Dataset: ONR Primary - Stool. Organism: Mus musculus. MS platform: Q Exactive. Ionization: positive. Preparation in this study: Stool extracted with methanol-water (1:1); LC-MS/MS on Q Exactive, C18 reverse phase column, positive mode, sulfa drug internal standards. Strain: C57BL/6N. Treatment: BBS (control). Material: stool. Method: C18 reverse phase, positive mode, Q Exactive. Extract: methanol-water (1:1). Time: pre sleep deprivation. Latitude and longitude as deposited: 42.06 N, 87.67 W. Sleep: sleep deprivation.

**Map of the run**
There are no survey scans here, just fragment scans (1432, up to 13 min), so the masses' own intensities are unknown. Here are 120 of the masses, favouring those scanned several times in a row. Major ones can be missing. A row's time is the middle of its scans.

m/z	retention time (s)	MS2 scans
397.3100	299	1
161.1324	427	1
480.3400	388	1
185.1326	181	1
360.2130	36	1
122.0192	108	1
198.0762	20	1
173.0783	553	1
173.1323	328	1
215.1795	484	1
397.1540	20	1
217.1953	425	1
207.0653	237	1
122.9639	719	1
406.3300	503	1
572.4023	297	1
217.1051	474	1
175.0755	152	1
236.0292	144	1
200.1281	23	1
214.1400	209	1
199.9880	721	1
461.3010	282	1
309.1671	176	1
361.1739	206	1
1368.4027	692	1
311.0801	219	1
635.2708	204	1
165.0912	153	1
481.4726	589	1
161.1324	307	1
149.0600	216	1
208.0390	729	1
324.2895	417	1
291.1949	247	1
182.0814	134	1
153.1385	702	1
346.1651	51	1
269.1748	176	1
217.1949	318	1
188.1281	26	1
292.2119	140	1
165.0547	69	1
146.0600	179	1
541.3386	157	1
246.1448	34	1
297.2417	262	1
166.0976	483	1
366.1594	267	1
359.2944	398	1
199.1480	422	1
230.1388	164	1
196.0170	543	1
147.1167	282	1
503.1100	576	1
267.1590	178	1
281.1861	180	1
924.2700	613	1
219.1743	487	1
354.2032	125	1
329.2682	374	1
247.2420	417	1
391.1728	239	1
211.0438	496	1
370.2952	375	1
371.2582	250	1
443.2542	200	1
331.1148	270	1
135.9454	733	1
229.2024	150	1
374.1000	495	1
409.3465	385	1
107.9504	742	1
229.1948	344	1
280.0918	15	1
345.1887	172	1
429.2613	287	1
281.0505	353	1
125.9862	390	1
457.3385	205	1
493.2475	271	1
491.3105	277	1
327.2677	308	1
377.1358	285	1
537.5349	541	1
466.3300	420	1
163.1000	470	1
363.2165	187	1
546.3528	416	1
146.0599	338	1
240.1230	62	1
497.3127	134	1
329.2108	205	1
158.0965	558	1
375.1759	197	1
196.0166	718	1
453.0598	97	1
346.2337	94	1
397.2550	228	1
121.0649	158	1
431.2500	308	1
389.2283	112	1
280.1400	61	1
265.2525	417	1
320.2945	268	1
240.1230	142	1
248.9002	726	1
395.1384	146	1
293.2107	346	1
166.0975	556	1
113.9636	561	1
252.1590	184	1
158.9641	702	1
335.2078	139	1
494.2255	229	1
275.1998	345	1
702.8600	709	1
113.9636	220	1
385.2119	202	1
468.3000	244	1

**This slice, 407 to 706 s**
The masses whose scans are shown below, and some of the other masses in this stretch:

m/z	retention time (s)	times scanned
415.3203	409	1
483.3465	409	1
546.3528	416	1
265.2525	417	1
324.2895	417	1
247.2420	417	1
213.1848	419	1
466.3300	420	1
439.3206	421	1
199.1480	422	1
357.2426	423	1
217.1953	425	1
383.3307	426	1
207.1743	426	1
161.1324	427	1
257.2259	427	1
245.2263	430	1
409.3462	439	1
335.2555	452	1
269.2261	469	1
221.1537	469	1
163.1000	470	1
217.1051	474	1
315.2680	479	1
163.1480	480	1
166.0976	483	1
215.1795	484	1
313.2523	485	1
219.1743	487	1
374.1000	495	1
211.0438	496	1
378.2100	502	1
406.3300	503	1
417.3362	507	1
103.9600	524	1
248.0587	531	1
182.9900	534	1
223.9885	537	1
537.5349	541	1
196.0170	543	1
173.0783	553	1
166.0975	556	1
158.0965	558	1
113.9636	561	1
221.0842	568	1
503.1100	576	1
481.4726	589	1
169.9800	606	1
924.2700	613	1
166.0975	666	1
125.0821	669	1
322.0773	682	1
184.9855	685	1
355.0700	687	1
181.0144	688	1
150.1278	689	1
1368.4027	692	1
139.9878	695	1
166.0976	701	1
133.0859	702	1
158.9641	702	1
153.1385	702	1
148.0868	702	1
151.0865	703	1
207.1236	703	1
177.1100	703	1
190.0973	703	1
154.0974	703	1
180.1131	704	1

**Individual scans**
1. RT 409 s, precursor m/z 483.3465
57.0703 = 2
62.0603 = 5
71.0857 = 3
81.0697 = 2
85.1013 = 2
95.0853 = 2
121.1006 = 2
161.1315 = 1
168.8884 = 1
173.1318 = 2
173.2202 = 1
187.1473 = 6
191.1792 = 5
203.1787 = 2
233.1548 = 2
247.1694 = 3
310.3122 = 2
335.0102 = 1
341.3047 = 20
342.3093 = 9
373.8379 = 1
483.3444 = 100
Ion formula C31H47O4+; adduct and structure open. (p = 0.97).
Peak formulas, by exact mass: m/z 57.0703 C4H9+; m/z 71.0857 C5H11+; m/z 81.0697 C6H9+; m/z 85.1013 C6H13+; m/z 95.0853 C7H11+; m/z 121.1006 C9H13+; m/z 161.1315 C12H17+; m/z 173.1318 C13H17+; m/z 187.1473 C14H19+; m/z 191.1792 C14H23+; m/z 203.1787 C15H23+; m/z 247.1694 C16H23O2+; m/z 341.3047 C21H41O3+ loss of C10H6O; m/z 483.3444 C31H47O4+ (precursor)

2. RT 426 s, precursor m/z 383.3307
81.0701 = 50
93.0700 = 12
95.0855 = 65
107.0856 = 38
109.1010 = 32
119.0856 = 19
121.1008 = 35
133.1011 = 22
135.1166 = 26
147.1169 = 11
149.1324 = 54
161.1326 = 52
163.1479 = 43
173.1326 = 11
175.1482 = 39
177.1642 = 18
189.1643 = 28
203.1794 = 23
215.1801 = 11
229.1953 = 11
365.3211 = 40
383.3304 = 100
Ion formula C27H43O+; adduct and structure open. (p = 1.00).
Peak formulas, by exact mass: m/z 81.0701 C6H9+; m/z 93.0700 C7H9+; m/z 95.0855 C7H11+; m/z 107.0856 C8H11+; m/z 109.1010 C8H13+; m/z 119.0856 C9H11+; m/z 121.1008 C9H13+; m/z 133.1011 C10H13+; m/z 135.1166 C10H15+; m/z 147.1169 C11H15+; m/z 149.1324 C11H17+; m/z 161.1326 C12H17+; m/z 163.1479 C12H19+; m/z 173.1326 C13H17+; m/z 175.1482 C13H19+; m/z 177.1642 C13H21+; m/z 189.1643 C14H21+ loss of C13H22O; m/z 203.1794 C15H23+ loss of C12H20O; m/z 215.1801 C16H23+ loss of C11H20O; m/z 229.1953 C17H25+ loss of C10H18O; m/z 365.3211 C27H41+ loss of H2O; m/z 383.3304 C27H43O+ (precursor)

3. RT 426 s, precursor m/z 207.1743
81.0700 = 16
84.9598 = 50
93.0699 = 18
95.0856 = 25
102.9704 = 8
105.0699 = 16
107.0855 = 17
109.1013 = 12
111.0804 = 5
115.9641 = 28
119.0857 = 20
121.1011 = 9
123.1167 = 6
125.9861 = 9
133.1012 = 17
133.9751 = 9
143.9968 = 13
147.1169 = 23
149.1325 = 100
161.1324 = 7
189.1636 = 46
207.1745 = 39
Ion formula C14H23O+; adduct and structure open. (p = 1.00).
Peak formulas, by exact mass: m/z 81.0700 C6H9+ loss of C8H14O; m/z 93.0699 C7H9+ loss of C7H14O; m/z 95.0856 C7H11+ loss of C7H12O; m/z 105.0699 C8H9+ loss of C6H14O; m/z 107.0855 C8H11+ loss of C6H12O; m/z 109.1013 C8H13+ loss of C6H10O; m/z 111.0804 C7H11O+ loss of C7H12; m/z 119.0857 C9H11+ loss of C5H12O; m/z 121.1011 C9H13+ loss of C5H10O; m/z 123.1167 C9H15+ loss of C5H8O; m/z 133.1012 C10H13+ loss of C4H10O; m/z 147.1169 C11H15+ loss of C3H8O; m/z 149.1325 C11H17+ loss of C3H6O; m/z 161.1324 C12H17+ loss of C2H6O; m/z 189.1636 C14H21+ loss of H2O; m/z 207.1745 C14H23O+ (precursor)

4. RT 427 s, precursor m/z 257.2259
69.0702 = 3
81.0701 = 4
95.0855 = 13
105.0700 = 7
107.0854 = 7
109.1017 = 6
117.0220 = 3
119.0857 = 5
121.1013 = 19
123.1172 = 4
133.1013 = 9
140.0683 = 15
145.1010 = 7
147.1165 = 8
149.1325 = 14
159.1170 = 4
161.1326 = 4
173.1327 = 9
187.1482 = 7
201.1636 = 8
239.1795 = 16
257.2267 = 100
Ion formula C19H29+; adduct and structure open. (p = 0.95).
Peak formulas, by exact mass: m/z 69.0702 C5H9+ loss of C14H20; m/z 81.0701 C6H9+ loss of C13H20; m/z 95.0855 C7H11+ loss of C12H18; m/z 105.0700 C8H9+ loss of C11H20; m/z 107.0854 C8H11+ loss of C11H18; m/z 109.1017 C8H13+ loss of C11H16; m/z 119.0857 C9H11+ loss of C10H18; m/z 121.1013 C9H13+ loss of C10H16; m/z 123.1172 C9H15+ loss of C10H14; m/z 133.1013 C10H13+ loss of C9H16; m/z 145.1010 C11H13+ loss of C8H16; m/z 147.1165 C11H15+ loss of C8H14; m/z 149.1325 C11H17+ loss of C8H12; m/z 159.1170 C12H15+ loss of C7H14; m/z 161.1326 C12H17+ loss of C7H12; m/z 173.1327 C13H17+ loss of C6H12; m/z 187.1482 C14H19+ loss of C5H10; m/z 201.1636 C15H21+ loss of C4H8; m/z 257.2267 C19H29+ (precursor)

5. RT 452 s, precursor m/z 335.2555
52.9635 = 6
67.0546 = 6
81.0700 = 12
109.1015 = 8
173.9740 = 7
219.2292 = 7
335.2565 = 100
Ion formula C19H36NaO3+; adduct and structure open. (p = 0.98). Likely class: Fatty Acyls. Another ion of the same compound would help confirm this.
Peak formulas, by exact mass: m/z 67.0546 C5H7+; m/z 81.0700 C6H9+; m/z 109.1015 C8H13+; m/z 335.2565 C19H36NaO3+ (precursor)

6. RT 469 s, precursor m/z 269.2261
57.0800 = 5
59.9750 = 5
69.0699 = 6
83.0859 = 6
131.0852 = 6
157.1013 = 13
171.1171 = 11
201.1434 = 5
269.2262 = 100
Ion formula C20H29+; adduct and structure open. (p = 0.97).
Peak formulas, by exact mass: m/z 69.0699 C5H9+; m/z 83.0859 C6H11+ loss of C14H18; m/z 131.0852 C10H11+ loss of C10H18; m/z 157.1013 C12H13+ loss of C8H16; m/z 171.1171 C13H15+ loss of C7H14; m/z 269.2262 C20H29+ (precursor)

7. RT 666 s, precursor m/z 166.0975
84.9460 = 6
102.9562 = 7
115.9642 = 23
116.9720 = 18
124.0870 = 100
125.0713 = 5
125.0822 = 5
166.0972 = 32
C8H12N3O+; most likely C8H11N3O as [M+H]+. No structure assigned. (p = 0.84).
Peak formulas, by exact mass: m/z 124.0870 C6H10N3+ loss of C2H2O; m/z 125.0713 C6H9N2O+ loss of C2H3N; m/z 166.0972 C8H12N3O+ (precursor)
Structure candidates for C8H11N3O [M+H]+, most likely first: N-(2,5-dimethylpyrimidin-4-yl)acetamide, CC(=O)Nc1nc(C)ncc1C (in silico): 0.08; N-(4,6-dimethylpyrimidin-2-yl)acetamide, CC(=O)Nc1nc(C)cc(C)n1: 0.04; none of these: 0.88

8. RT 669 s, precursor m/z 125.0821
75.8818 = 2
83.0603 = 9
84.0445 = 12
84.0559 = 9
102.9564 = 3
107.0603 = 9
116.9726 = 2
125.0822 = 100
Tentative composition C5H9N4+.

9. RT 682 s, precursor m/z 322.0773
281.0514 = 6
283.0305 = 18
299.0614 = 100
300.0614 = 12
Reads as siloxane background ion. (p = 0.95)

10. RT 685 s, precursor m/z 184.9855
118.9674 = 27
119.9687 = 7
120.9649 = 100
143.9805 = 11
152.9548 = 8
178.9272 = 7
Reads as inorganic or metal-containing ion. (p = 0.80)

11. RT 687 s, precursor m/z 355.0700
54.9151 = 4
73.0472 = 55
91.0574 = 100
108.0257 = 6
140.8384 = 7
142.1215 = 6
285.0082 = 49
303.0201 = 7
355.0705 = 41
Reads as siloxane background ion. (p = 0.95)

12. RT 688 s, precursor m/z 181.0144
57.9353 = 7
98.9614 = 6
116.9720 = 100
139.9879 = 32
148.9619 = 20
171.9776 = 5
Reads as inorganic or metal-containing ion. (p = 0.80)

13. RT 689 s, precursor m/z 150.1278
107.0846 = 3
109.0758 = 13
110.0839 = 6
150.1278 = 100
Tentative composition C10H16N+. A better scan would help confirm this.

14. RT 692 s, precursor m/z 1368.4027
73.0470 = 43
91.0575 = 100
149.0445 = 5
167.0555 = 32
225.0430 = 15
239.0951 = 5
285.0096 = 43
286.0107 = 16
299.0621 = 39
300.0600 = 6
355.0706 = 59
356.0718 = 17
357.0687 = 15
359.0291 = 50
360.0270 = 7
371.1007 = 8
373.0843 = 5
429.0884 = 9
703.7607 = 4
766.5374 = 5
Reads as siloxane background ion. (p = 0.95)

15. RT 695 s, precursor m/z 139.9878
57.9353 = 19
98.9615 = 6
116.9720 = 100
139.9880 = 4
Reads as inorganic or metal-containing ion. (p = 0.80)

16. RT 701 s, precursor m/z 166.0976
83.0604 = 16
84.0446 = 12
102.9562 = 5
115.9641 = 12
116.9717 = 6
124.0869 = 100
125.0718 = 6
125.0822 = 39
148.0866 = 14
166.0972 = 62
C8H12N3O+; most likely C8H11N3O as [M+H]+. No structure assigned. (p = 0.87).
Peak formulas, by exact mass: m/z 83.0604 C4H7N2+ loss of C4H5NO; m/z 84.0446 C4H6NO+ loss of C4H6N2; m/z 124.0869 C6H10N3+ loss of C2H2O; m/z 125.0718 C6H9N2O+ loss of C2H3N; m/z 148.0866 C8H10N3+ loss of H2O; m/z 166.0972 C8H12N3O+ (precursor)
Structure candidates for C8H11N3O [M+H]+, most likely first: N-(2,5-dimethylpyrimidin-4-yl)acetamide, CC(=O)Nc1nc(C)ncc1C (in silico): 0.09; CC(=O)Nc1cnc(C)nc1C (in silico): 0.04; CC(=O)Nc1nc(C)cnc1C (in silico): 0.04; none of these: 0.83

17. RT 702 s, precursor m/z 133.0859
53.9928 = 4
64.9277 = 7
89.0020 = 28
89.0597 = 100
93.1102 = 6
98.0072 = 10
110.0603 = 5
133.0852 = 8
Small ions: 89.0597 C4H9O2+. Possible markers: 89.0597 (polyethylene glycol unit). Tentative formulas, best first: C6H13O3+, score 0.14. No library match.

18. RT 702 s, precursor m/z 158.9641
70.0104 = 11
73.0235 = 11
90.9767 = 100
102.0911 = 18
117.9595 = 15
Reads as salt cluster ion. A better scan would help confirm this. (p = 0.78)

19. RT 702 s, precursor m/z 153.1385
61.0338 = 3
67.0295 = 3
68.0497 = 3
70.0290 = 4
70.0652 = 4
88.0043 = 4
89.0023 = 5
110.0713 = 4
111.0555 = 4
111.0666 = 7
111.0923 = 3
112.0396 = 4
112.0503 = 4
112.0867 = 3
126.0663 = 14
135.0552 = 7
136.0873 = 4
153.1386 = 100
Tentative composition C9H17N2+. A better scan would help confirm this.

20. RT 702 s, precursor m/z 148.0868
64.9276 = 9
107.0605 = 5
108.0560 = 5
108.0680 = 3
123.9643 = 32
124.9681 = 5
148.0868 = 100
C8H10N3+; most likely C8H9N3 as [M+H]+. No structure assigned.

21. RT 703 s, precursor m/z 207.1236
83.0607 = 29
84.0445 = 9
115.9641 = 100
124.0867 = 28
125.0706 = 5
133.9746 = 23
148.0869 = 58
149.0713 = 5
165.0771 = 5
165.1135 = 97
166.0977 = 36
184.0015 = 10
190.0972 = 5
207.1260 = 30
Ion formula C10H15N4O+; adduct and structure open. (p = 0.95).
Peak formulas, by exact mass: m/z 83.0607 C4H7N2+ loss of C6H8N2O; m/z 84.0445 C4H6NO+ loss of C6H9N3; m/z 124.0867 C6H10N3+ loss of C4H5NO; m/z 125.0706 C6H9N2O+ loss of C4H6N2; m/z 148.0869 C8H10N3+ loss of C2H5NO; m/z 149.0713 C8H9N2O+ loss of C2H6N2; m/z 165.0771 C7H9N4O+ loss of C3H6; m/z 165.1135 C8H13N4+ loss of C2H2O; m/z 166.0977 C8H12N3O+ loss of C2H3N; m/z 190.0972 C10H12N3O+ loss of NH3; m/z 207.1260 C10H15N4O+ (precursor)

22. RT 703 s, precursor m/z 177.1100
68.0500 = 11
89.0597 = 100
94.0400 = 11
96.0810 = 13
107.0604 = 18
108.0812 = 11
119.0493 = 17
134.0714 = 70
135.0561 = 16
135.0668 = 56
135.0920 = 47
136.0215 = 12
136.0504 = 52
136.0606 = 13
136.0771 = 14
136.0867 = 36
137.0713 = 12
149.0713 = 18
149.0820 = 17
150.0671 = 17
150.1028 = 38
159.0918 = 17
Possibly a dimer of the ion at 89.0597. Small ions: 108.0812 C7H10N+, 96.0810 C6H10N+, 68.0500 C4H6N+. Formula: undetermined. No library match.

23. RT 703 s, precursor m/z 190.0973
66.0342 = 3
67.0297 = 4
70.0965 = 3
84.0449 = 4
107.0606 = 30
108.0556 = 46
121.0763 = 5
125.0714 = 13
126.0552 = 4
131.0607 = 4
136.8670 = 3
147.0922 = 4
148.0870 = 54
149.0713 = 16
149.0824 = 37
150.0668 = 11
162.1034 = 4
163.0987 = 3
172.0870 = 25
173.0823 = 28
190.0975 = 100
C10H12N3O+; most likely C10H11N3O as [M+H]+. No structure assigned. (p = 0.77).
Peak formulas, by exact mass: m/z 66.0342 C4H4N+ loss of C6H8N2O; m/z 67.0297 C3H3N2+ loss of C7H9NO; m/z 84.0449 C4H6NO+ loss of C6H6N2; m/z 107.0606 C6H7N2+ loss of C4H5NO; m/z 108.0556 C5H6N3+ loss of C5H6O; m/z 121.0763 C7H9N2+ loss of C3H3NO; m/z 125.0714 C6H9N2O+ loss of C4H3N; m/z 131.0607 C8H7N2+ loss of C2H5NO; m/z 147.0922 C9H11N2+ loss of HNCO; m/z 148.0870 C8H10N3+ loss of C2H2O; m/z 149.0713 C8H9N2O+ loss of C2H3N; m/z 150.0668 C7H8N3O+ loss of C3H4; m/z 162.1034 C9H12N3+ loss of CO; m/z 172.0870 C10H10N3+ loss of H2O; m/z 190.0975 C10H12N3O+ (precursor)
Structure candidates for C10H11N3O [M+H]+, most likely first: Cc1cc(C)n2c(=O)cc(C)nc2n1 (in silico): 0.10; none of these: 0.90

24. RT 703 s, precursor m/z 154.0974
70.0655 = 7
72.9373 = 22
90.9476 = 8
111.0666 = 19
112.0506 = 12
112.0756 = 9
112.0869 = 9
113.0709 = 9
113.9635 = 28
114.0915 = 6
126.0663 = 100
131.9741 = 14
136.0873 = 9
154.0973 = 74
C7H12N3O+; most likely C7H11N3O as [M+H]+. No structure assigned. (p = 0.85).
Peak formulas, by exact mass: m/z 70.0655 C4H8N+ loss of C3H4N2O; m/z 112.0506 C4H6N3O+ loss of C3H6; m/z 112.0756 C6H10NO+ loss of CH2N2; m/z 112.0869 C5H10N3+ loss of C2H2O; m/z 113.0709 C5H9N2O+ loss of C2H3N; m/z 114.0915 C6H12NO+ loss of CN2; m/z 126.0663 C5H8N3O+ loss of C2H4; m/z 136.0873 C7H10N3+ loss of H2O; m/z 154.0973 C7H12N3O+ (precursor)
Structure candidates for C7H11N3O [M+H]+, most likely first: N-Acetylhistamine, CC(=O)NCCc1c[nH]cn1: 0.11; none of these: 0.89

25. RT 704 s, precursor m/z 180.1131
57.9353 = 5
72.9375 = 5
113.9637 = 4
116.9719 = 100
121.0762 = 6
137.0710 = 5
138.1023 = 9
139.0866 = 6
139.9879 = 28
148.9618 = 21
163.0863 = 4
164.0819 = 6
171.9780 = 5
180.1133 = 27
Tentative composition C9H14N3O+. A better scan would help confirm this. Much of the strong signal is not assigned to this ion.

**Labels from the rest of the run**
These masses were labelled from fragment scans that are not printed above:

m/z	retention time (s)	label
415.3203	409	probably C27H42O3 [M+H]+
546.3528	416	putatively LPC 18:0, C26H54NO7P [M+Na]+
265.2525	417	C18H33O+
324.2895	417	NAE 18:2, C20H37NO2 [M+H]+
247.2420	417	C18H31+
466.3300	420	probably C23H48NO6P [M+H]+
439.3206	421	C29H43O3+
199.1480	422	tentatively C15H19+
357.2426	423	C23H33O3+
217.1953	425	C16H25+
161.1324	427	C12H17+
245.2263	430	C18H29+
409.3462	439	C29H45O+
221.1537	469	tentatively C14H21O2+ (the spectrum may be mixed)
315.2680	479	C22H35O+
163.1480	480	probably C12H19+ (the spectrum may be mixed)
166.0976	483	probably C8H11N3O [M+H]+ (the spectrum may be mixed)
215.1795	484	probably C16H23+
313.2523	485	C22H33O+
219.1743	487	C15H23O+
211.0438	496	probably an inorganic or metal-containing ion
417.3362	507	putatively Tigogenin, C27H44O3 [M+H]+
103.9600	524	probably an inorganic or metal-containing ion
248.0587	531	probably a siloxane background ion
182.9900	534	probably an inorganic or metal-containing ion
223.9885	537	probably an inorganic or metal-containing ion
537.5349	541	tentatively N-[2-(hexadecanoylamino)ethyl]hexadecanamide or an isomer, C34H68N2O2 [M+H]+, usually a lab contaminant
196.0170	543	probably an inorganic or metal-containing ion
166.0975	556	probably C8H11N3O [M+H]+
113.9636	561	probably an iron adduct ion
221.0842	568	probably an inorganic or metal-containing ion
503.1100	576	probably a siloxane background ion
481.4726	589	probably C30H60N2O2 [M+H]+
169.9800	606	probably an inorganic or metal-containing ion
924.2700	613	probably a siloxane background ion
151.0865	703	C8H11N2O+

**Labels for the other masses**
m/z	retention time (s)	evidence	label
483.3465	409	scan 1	C31H47O4+
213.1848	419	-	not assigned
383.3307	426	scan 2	C27H43O+
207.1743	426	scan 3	C14H23O+
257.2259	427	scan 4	C19H29+
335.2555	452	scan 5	probably C19H36NaO3+
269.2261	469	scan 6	C20H29+
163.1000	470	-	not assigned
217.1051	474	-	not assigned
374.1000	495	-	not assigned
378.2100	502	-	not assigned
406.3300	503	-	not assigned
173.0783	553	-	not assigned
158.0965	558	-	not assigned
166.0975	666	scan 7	probably C8H11N3O [M+H]+
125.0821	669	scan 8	tentatively C5H9N4+
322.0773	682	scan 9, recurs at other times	probably a siloxane background ion (perhaps background, or a peak's tail)
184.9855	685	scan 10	probably an inorganic or metal-containing ion
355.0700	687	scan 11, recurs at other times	probably a siloxane background ion (perhaps background, or a peak's tail)
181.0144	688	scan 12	probably an inorganic or metal-containing ion
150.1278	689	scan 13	tentatively C10H16N+
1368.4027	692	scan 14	probably a siloxane background ion
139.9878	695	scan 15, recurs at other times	probably an inorganic or metal-containing ion (perhaps background, or a peak's tail)
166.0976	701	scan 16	probably C8H11N3O [M+H]+
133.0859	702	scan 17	not assigned
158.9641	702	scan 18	probably a salt cluster ion
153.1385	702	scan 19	tentatively C9H17N2+
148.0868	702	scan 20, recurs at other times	probably C8H9N3 [M+H]+ (perhaps background, or a peak's tail)
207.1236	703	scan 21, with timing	probably [M+NH4]+ of the molecule that gives 190.0973 (C10H11N3O)
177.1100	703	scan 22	not assigned
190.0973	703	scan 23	probably C10H11N3O [M+H]+
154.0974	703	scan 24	probably C7H11N3O [M+H]+
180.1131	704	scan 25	tentatively C9H14N3O+ (the spectrum may be mixed)

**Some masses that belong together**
- At 703 s, 2 masses probably come from one molecule, C10H11N3O: 190.0973 [M+H]+ and 207.1236 [M+NH4]+.